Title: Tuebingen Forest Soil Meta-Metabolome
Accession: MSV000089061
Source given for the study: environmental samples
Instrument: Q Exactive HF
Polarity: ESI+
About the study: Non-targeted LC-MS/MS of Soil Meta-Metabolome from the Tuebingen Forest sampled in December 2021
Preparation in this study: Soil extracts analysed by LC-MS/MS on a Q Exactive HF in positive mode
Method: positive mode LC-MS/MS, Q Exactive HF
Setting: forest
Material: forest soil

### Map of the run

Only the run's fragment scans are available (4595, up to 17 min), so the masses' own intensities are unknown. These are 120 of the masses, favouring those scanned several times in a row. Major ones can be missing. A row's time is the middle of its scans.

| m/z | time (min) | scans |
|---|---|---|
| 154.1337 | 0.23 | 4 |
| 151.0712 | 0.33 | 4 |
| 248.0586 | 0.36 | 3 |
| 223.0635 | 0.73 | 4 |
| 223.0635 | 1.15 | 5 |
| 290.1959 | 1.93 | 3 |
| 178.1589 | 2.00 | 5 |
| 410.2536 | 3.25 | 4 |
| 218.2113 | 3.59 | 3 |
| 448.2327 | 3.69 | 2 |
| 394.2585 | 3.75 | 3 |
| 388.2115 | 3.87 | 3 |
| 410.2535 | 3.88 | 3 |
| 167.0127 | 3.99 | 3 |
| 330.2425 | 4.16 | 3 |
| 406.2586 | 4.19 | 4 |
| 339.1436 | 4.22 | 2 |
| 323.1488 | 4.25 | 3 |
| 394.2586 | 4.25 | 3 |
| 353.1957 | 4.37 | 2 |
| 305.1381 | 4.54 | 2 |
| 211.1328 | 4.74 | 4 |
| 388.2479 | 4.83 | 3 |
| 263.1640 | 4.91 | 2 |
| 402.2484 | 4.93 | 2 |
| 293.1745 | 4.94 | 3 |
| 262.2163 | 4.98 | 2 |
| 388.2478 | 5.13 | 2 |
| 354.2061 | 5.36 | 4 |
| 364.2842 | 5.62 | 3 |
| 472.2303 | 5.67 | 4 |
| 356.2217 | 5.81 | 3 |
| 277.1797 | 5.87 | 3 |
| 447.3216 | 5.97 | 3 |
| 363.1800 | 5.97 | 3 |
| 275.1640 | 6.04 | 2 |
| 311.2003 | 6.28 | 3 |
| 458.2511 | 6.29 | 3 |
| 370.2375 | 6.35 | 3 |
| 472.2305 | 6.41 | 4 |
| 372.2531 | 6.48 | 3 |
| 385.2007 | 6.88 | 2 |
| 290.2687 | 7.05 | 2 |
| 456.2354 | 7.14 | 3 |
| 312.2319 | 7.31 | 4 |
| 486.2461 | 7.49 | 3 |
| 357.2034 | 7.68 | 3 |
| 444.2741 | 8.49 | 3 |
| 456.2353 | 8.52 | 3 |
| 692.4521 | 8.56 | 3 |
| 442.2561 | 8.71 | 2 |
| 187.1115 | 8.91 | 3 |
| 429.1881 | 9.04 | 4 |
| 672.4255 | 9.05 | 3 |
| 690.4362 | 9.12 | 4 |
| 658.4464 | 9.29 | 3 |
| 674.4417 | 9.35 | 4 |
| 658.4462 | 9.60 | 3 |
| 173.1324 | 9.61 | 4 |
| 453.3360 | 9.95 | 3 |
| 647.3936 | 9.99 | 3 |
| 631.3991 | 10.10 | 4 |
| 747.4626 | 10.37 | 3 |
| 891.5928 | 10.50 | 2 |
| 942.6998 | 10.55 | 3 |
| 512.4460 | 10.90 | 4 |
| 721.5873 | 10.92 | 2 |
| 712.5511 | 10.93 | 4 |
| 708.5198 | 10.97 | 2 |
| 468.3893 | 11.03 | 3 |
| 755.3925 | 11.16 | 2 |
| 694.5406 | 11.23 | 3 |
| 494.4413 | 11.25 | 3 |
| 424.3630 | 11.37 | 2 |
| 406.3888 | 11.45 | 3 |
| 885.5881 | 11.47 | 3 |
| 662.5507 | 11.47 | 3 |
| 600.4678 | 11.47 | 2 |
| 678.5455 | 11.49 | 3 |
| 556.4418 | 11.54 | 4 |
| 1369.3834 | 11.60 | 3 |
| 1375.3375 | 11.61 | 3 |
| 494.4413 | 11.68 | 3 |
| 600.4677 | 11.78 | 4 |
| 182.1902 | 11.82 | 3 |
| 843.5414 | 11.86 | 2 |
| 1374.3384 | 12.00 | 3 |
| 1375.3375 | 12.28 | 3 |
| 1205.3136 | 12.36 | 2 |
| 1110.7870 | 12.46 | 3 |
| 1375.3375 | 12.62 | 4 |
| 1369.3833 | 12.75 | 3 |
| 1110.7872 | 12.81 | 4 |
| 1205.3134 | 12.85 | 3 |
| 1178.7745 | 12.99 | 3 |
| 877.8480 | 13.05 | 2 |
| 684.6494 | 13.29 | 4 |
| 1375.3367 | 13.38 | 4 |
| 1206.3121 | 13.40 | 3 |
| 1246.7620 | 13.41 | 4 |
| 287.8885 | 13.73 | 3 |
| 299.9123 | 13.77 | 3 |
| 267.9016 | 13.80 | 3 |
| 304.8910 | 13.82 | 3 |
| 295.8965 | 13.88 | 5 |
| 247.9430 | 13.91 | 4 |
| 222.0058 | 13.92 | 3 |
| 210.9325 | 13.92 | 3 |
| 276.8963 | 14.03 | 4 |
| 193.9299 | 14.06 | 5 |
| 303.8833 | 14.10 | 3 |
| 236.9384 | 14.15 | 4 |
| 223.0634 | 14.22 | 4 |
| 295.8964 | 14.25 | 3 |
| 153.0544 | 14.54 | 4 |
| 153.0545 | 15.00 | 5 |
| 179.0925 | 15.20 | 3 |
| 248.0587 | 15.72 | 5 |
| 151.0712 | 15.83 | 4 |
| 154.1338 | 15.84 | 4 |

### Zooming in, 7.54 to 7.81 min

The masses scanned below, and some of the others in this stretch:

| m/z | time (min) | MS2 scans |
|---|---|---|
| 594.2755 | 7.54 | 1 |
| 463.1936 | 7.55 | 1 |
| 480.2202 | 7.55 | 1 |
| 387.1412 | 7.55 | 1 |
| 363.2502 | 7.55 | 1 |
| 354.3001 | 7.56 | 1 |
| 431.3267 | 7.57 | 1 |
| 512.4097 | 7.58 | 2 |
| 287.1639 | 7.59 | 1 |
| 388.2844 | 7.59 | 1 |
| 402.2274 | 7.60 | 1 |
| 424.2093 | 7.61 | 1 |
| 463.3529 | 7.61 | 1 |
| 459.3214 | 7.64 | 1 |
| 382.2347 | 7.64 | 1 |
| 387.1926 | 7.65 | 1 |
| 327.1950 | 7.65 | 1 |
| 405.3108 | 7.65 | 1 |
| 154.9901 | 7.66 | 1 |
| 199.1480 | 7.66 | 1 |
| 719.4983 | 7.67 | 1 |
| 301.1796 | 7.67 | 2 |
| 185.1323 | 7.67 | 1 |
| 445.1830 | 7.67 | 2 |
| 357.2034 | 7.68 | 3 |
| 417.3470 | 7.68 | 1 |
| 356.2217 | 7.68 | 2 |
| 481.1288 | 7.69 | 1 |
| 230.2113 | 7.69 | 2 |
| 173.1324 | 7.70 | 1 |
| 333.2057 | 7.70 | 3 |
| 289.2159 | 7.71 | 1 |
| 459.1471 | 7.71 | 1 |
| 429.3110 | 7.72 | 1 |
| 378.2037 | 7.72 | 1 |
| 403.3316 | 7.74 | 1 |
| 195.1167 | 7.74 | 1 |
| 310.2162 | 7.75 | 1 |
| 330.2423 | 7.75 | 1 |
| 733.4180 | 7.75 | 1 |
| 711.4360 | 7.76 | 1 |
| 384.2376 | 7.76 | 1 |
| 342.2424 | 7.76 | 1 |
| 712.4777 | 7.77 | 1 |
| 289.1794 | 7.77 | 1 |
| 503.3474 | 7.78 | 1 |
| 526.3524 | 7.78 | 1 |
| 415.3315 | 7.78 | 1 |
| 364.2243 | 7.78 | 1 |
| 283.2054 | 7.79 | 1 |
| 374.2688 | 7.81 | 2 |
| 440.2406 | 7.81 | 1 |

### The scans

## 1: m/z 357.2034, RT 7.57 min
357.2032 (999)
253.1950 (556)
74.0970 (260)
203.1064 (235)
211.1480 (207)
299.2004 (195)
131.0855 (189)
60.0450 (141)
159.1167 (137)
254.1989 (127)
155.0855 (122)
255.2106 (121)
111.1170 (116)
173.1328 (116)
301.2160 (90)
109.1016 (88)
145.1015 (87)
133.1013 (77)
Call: Ion C20H30NaO4+, likely [M+Na]+ of C20H30O4; structure open.
Annotated peaks:
- 357.2032 precursor
- 299.2004 C20H27O2+
- 255.2106 C19H27+
- 253.1950 C19H25+
- 211.1480 C16H19+
- 203.1064 C13H15O2+
- 155.0855 C12H11+
- 111.1170 C8H15+
- 109.1016 C8H13+

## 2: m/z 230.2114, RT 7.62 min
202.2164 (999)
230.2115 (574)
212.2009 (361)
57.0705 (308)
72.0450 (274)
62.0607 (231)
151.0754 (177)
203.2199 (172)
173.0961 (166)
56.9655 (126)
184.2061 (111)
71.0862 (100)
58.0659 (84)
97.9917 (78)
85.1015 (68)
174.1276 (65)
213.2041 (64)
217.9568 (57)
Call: Ion formula C13H28NO2+; adduct and structure open.
Annotated peaks:
- 230.2115 precursor
- 212.2009 C13H26NO+ loss of H2O
- 202.2164 C12H28NO+ loss of CO
- 184.2061 C12H26N+ loss of CH2O2
- 85.1015 C6H13+
- 72.0450 C3H6NO+
- 71.0862 C5H11+
- 62.0607 C2H8NO+
- 58.0659 C3H8N+
- 57.0705 C4H9+

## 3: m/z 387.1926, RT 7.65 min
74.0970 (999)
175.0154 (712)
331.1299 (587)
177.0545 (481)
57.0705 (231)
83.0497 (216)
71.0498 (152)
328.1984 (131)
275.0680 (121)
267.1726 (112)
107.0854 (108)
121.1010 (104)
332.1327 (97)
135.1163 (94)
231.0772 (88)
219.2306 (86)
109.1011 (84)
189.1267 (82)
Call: Best ion formula, uncertain: C21H27N2O5+. A better scan would help confirm this.
Annotated peaks:
- 331.1299 C17H19N2O5+ loss of C4H8
- 231.0772 C12H11N2O3+
- 189.1267 C13H17O+
- 177.0545 C10H9O3+
- 109.1011 C8H13+
- 107.0854 C8H11+
- 83.0497 C5H7O+
- 74.0970 C4H12N+
- 71.0498 C4H7O+
- 57.0705 C4H9+

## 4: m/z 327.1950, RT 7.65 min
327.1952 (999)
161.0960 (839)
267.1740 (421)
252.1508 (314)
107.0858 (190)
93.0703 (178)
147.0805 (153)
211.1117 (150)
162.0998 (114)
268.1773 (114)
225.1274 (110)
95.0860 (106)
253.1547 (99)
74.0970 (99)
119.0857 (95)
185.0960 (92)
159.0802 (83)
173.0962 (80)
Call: Ion formula C21H27O3+; adduct and structure open.
Annotated peaks:
- 327.1952 precursor
- 267.1740 C19H23O+ loss of C2H4O2
- 252.1508 C18H20O+•
- 225.1274 C16H17O+
- 211.1117 C15H15O+
- 185.0960 C13H13O+
- 173.0962 C12H13O+
- 161.0960 C11H13O+
- 159.0802 C11H11O+
- 147.0805 C10H11O+
- 119.0857 C9H11+
- 107.0858 C8H11+
- 95.0860 C7H11+
- 93.0703 C7H9+

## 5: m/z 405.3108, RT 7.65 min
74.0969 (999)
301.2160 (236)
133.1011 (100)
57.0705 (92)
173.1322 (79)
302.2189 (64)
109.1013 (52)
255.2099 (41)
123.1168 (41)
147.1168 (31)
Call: Best ion formula, uncertain: C24H41N2O3+.
Annotated peaks:
- 301.2160 C20H29O2+
- 255.2099 C19H27+
- 123.1168 C9H15+
- 109.1013 C8H13+
- 74.0969 C4H12N+
- 57.0705 C4H9+

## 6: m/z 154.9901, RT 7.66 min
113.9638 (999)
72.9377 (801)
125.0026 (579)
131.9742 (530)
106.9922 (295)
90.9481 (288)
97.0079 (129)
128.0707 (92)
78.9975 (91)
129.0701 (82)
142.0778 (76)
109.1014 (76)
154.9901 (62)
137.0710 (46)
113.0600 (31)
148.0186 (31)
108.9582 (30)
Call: Reads as iron adduct ion (FeC4H7N2O+).

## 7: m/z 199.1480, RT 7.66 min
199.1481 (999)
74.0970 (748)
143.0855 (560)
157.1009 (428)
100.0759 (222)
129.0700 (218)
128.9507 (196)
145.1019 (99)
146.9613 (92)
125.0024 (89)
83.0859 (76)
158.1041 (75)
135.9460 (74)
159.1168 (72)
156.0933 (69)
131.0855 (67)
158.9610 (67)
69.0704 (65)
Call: Best ion formula, uncertain: C15H19+.

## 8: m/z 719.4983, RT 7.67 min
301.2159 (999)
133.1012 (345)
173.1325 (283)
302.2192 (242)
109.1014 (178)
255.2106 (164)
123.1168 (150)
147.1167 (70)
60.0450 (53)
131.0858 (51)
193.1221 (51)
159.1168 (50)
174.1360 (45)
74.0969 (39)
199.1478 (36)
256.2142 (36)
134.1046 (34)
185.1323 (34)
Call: Fragments with one fitting formula: 123.1168 C9H15+, 109.1014 C8H13+. Candidate ion formulas, none certain: C44H67N2O6+, score 0.21. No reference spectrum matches.

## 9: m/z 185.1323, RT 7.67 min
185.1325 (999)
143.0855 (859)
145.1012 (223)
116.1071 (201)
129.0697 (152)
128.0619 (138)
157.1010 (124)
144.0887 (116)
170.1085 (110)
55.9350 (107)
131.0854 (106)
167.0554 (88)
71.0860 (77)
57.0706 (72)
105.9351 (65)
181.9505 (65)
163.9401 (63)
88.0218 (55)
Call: Ion formula C14H17+; adduct and structure open.
Annotated peaks:
- 185.1325 precursor
- 170.1085 C13H14+•
- 157.1010 C12H13+ loss of C2H4
- 143.0855 C11H11+ loss of C3H6
- 129.0697 C10H9+ loss of C4H8
- 128.0619 C10H8+•
- 71.0860 C5H11+
- 57.0706 C4H9+

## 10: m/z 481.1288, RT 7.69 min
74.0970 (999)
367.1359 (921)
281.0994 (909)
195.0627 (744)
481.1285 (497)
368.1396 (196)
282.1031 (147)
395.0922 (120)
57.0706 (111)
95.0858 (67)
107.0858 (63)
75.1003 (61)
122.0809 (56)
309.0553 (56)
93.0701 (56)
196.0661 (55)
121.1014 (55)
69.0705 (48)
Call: Fragments with one fitting formula: 122.0809 C4H12NO3+, 107.0858 C8H11+, 95.0858 C7H11+, 93.0701 C7H9+. No formula scored well. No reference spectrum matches.

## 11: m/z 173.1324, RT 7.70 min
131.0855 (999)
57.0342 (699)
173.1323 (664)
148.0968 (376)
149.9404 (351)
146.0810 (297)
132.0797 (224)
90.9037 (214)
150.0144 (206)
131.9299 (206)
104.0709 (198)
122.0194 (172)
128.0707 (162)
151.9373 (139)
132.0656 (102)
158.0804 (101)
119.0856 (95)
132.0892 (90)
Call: Ion formula C13H17+; adduct and structure open. A better scan would help confirm this. Some main peaks are unassigned, so the spectrum may be mixed.

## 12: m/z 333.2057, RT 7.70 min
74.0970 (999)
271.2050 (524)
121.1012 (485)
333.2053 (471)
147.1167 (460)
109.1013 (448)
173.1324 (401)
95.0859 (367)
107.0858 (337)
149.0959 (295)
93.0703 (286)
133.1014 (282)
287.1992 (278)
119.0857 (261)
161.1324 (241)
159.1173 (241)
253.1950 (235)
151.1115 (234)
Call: Ion C20H29O4+, likely [M+H]+ of C20H28O4; structure open.
Annotated peaks:
- 333.2053 precursor
- 271.2050 C19H27O+ loss of CH2O3
- 253.1950 C19H25+ loss of CH4O4
- 161.1324 C12H17+
- 151.1115 C10H15O+
- 149.0959 C10H13O+
- 119.0857 C9H11+
- 109.1013 C8H13+
- 107.0858 C8H11+
- 95.0859 C7H11+
- 93.0703 C7H9+

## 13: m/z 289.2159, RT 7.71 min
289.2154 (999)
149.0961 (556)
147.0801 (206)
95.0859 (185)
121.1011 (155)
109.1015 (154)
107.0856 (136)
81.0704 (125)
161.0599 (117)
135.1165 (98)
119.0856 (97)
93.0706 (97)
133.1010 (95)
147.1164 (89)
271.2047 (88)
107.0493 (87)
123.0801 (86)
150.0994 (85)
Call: Ion formula C19H29O2+; adduct and structure open. A better scan would help confirm this.
Annotated peaks:
- 289.2154 precursor
- 161.0599 C10H9O2+
- 149.0961 C10H13O+
- 147.0801 C10H11O+
- 123.0801 C8H11O+
- 119.0856 C9H11+
- 109.1015 C8H13+
- 107.0856 C8H11+
- 107.0493 C7H7O+
- 95.0859 C7H11+
- 93.0706 C7H9+
- 81.0704 C6H9+

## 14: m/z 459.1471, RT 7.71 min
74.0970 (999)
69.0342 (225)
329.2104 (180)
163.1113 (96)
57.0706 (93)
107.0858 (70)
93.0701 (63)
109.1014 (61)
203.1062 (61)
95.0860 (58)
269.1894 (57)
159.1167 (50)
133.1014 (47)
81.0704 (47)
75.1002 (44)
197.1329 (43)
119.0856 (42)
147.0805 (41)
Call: Fragments with one fitting formula: 109.1014 C8H13+, 107.0858 C8H11+, 95.0860 C7H11+, 93.0701 C7H9+. No formula scored well. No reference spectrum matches.

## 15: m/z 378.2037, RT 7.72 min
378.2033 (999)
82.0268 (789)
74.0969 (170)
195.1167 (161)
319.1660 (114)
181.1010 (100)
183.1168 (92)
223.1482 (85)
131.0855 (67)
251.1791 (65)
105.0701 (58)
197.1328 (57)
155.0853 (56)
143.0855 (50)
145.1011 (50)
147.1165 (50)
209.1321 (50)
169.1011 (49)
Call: Ion C22H29NNaO3+, likely [M+Na]+ of C22H29NO3; structure open. This ion alone may not settle the call.
Annotated peaks:
- 378.2033 precursor
- 319.1660 C20H24NaO2+ loss of C2H5NO
- 251.1791 C19H23+
- 223.1482 C17H19+
- 209.1321 C16H17+
- 197.1328 C15H17+
- 195.1167 C15H15+
- 183.1168 C14H15+
- 181.1010 C14H13+
- 169.1011 C13H13+
- 155.0853 C12H11+
- 143.0855 C11H11+
- 105.0701 C8H9+
- 82.0268 C2H5NNaO+
- 74.0969 C4H12N+

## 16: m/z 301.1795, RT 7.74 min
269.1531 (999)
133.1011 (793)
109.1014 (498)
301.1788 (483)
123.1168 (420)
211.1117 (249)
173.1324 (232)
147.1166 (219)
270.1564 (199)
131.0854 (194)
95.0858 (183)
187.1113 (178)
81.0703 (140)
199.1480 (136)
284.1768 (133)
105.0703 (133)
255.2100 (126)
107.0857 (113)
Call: Ion formula C19H25O3+; adduct and structure open.
Annotated peaks:
- 301.1788 precursor
- 284.1768 C19H24O2+•
- 269.1531 C18H21O2+ loss of CH4O
- 211.1117 C15H15O+ loss of C4H10O2
- 199.1480 C15H19+
- 187.1113 C13H15O+
- 123.1168 C9H15+
- 109.1014 C8H13+
- 107.0857 C8H11+
- 105.0703 C8H9+
- 95.0858 C7H11+
- 81.0703 C6H9+

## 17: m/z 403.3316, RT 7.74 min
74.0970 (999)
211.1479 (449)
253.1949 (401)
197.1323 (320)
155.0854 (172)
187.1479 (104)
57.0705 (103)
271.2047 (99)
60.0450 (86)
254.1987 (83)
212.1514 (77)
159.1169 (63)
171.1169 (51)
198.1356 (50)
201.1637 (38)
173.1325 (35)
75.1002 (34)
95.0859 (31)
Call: Fragments with one fitting formula: 155.0854 C12H11+. No formula scored well. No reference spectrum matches.

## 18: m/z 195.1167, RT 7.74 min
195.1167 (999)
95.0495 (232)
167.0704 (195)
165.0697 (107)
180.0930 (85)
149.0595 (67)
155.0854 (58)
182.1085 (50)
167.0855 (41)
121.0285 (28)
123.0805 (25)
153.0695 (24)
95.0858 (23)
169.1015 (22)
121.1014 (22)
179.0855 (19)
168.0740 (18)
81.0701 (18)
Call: Ion formula C15H15+; adduct and structure open. Possibly formed in the source.

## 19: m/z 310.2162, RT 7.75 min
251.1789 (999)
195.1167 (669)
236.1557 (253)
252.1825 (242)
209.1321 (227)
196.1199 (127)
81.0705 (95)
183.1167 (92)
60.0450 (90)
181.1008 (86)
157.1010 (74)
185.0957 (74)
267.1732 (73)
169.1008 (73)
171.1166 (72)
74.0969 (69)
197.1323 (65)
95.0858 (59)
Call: Best ion formula, uncertain: C21H28NO+.
Annotated peaks:
- 251.1789 C19H23+ loss of C2H5NO
- 236.1557 C18H20+•
- 209.1321 C16H17+
- 197.1323 C15H17+
- 195.1167 C15H15+
- 185.0957 C13H13O+
- 183.1167 C14H15+
- 181.1008 C14H13+
- 169.1008 C13H13+
- 157.1010 C12H13+
- 95.0858 C7H11+
- 81.0705 C6H9+
- 74.0969 C4H12N+
- 60.0450 C2H6NO+

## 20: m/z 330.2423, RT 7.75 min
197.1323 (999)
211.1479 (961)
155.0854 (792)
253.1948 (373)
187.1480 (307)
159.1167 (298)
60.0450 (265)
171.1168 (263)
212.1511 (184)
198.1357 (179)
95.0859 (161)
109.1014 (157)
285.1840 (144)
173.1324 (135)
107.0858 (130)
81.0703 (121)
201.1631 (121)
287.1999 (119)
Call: Ion C21H32NO2+, likely [M+H]+ of C21H31NO2; structure open.
Possible structures (probability):
- COC(=O)C1(C)CCCC2(C)c3ccc(C(C)C)cc3C(N)CC12 as [M+H]+ 14%
- COC(=O)C1(C)CCCC2(C)c3ccc(C(C)C)cc3C=CC12 as [M+NH4]+ 6%
- something else 80%
Annotated peaks:
- 287.1999 C19H27O2+ loss of C2H5N
- 253.1948 C19H25+ loss of C2H7NO2
- 211.1479 C16H19+
- 201.1631 C15H21+
- 197.1323 C15H17+
- 187.1480 C14H19+
- 155.0854 C12H11+
- 109.1014 C8H13+
- 107.0858 C8H11+
- 95.0859 C7H11+
- 81.0703 C6H9+
- 60.0450 C2H6NO+

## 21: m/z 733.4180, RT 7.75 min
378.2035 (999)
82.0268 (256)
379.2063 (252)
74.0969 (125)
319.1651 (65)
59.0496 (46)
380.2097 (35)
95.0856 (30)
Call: Elutes with scan 15, and together they fit one molecule, C22H29NO3, as [M+Na]+ there and [2M+Na]+ here. That would make the ion C44H58N2NaO6+.
Annotated peaks:
- 378.2035 C22H29NNaO3+
- 319.1651 C17H23N2O4+
- 82.0268 C2H5NNaO+
- 74.0969 C4H12N+
- 59.0496 C3H7O+

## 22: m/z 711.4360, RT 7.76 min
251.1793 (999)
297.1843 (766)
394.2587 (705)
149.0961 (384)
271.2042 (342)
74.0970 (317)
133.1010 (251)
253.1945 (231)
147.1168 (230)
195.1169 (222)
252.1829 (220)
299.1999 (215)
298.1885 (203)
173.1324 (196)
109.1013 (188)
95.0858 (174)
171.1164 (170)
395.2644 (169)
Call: Best ion formula, uncertain: C44H59N2O6+. This ion alone may not settle the call.
Annotated peaks:
- 394.2587 C22H36NO5+
- 299.1999 C20H27O2+
- 297.1843 C20H25O2+
- 253.1945 C19H25+
- 251.1793 C19H23+
- 195.1169 C15H15+
- 149.0961 C10H13O+
- 109.1013 C8H13+
- 95.0858 C7H11+
- 74.0970 C4H12N+

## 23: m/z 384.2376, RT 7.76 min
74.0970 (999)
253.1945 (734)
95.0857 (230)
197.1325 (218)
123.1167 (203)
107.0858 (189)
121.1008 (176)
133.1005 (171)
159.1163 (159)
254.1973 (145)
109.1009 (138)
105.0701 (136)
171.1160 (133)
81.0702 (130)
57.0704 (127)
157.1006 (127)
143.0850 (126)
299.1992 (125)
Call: Best ion formula, uncertain: C20H34NO6+.
Annotated peaks:
- 253.1945 C19H25+
- 197.1325 C15H17+
- 157.1006 C12H13+
- 143.0850 C11H11+
- 123.1167 C9H15+
- 109.1009 C8H13+
- 107.0858 C8H11+
- 105.0701 C8H9+
- 95.0857 C7H11+
- 81.0702 C6H9+
- 57.0704 C4H9+

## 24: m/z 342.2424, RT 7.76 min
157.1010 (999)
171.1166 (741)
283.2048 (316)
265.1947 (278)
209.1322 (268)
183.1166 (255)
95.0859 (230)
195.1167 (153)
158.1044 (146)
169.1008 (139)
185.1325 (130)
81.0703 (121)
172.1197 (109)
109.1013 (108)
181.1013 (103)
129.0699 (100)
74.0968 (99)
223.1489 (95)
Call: Ion formula C22H32NO2+; adduct and structure open. Class: Prenol lipids.
Annotated peaks:
- 265.1947 C20H25+ loss of C2H7NO2
- 223.1489 C17H19+
- 209.1322 C16H17+
- 195.1167 C15H15+
- 185.1325 C14H17+
- 183.1166 C14H15+
- 181.1013 C14H13+
- 169.1008 C13H13+
- 157.1010 C12H13+
- 129.0699 C10H9+
- 109.1013 C8H13+
- 95.0859 C7H11+
- 81.0703 C6H9+
- 74.0968 C4H12N+

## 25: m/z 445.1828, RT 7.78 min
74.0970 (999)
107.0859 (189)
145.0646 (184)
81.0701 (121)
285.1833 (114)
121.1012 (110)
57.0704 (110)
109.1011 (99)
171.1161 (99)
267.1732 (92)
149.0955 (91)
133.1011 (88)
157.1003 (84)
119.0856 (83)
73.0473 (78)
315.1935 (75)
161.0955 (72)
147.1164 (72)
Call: Ion C22H30NaO8+, likely [M+Na]+ of C22H30O8; structure open. Some main peaks are unassigned, so the spectrum may be mixed.

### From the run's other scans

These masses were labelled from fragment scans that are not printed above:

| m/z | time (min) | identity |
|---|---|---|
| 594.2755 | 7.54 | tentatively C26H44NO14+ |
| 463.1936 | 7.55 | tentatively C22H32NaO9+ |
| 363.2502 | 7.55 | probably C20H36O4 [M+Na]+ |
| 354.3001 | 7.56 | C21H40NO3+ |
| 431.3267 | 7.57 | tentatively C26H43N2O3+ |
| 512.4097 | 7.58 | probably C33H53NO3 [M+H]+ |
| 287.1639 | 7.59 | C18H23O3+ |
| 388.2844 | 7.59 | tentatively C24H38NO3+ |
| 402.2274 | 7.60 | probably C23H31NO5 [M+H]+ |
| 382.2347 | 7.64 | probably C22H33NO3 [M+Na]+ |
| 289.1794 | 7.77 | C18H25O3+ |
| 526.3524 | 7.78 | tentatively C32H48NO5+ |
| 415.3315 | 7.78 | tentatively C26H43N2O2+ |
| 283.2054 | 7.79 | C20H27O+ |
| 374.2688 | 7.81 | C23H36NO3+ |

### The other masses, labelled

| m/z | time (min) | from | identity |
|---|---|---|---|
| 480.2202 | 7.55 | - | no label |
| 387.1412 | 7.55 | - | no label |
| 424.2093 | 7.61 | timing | probably [M+Na]+ of the molecule that gives 402.2274 (C23H31NO5) |
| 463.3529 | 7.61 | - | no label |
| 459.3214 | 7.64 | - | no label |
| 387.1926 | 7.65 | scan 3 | tentatively C21H27N2O5+ |
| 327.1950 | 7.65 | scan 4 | C21H27O3+ |
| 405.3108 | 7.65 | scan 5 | tentatively C24H41N2O3+ |
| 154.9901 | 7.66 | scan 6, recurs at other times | probably an iron adduct ion (perhaps background, or a peak's tail) |
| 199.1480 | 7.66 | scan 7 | tentatively C15H19+ |
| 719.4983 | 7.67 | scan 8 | no label |
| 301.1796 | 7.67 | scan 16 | C19H25O3+ |
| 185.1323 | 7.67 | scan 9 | C14H17+ |
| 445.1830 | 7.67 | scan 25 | probably C22H30O8 [M+Na]+ (the spectrum may be mixed) |
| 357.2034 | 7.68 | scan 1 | probably C20H30O4 [M+Na]+ |
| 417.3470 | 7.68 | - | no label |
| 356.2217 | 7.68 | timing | probably [M+H]+ of the molecule that gives 378.2037 (C22H29NO3) |
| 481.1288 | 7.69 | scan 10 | no label |
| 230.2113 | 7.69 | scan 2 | C13H28NO2+ |
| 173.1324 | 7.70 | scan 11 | probably C13H17+ (the spectrum may be mixed) |
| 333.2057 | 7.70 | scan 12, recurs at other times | probably C20H28O4 [M+H]+ (perhaps background, or a peak's tail) |
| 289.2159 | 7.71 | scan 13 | probably C19H29O2+ |
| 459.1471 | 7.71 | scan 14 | no label |
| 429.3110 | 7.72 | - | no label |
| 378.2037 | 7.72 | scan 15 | probably C22H29NO3 [M+Na]+ |
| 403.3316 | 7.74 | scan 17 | no label |
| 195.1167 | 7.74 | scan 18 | probably C15H15+ |
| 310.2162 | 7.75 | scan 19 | tentatively C21H28NO+ |
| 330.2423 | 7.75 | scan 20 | probably C21H31NO2 [M+H]+ |
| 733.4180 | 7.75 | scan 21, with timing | probably [2M+Na]+ of the molecule that gives 378.2037 (C22H29NO3) |
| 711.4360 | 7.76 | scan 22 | tentatively C44H59N2O6+ |
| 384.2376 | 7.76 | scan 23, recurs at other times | tentatively C20H34NO6+ (perhaps background, or a peak's tail) |
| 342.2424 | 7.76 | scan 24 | C22H32NO2+ |
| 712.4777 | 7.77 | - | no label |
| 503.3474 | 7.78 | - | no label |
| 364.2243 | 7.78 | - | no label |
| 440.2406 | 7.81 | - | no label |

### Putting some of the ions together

- At 7.60 min, 2 masses probably come from one molecule, C23H31NO5: 402.2274 [M+H]+ and 424.2093 [M+Na]+.
- At 7.72 min, 3 masses probably come from one molecule, C22H29NO3: 378.2037 [M+Na]+, 356.2217 [M+H]+ and 733.4180 [2M+Na]+.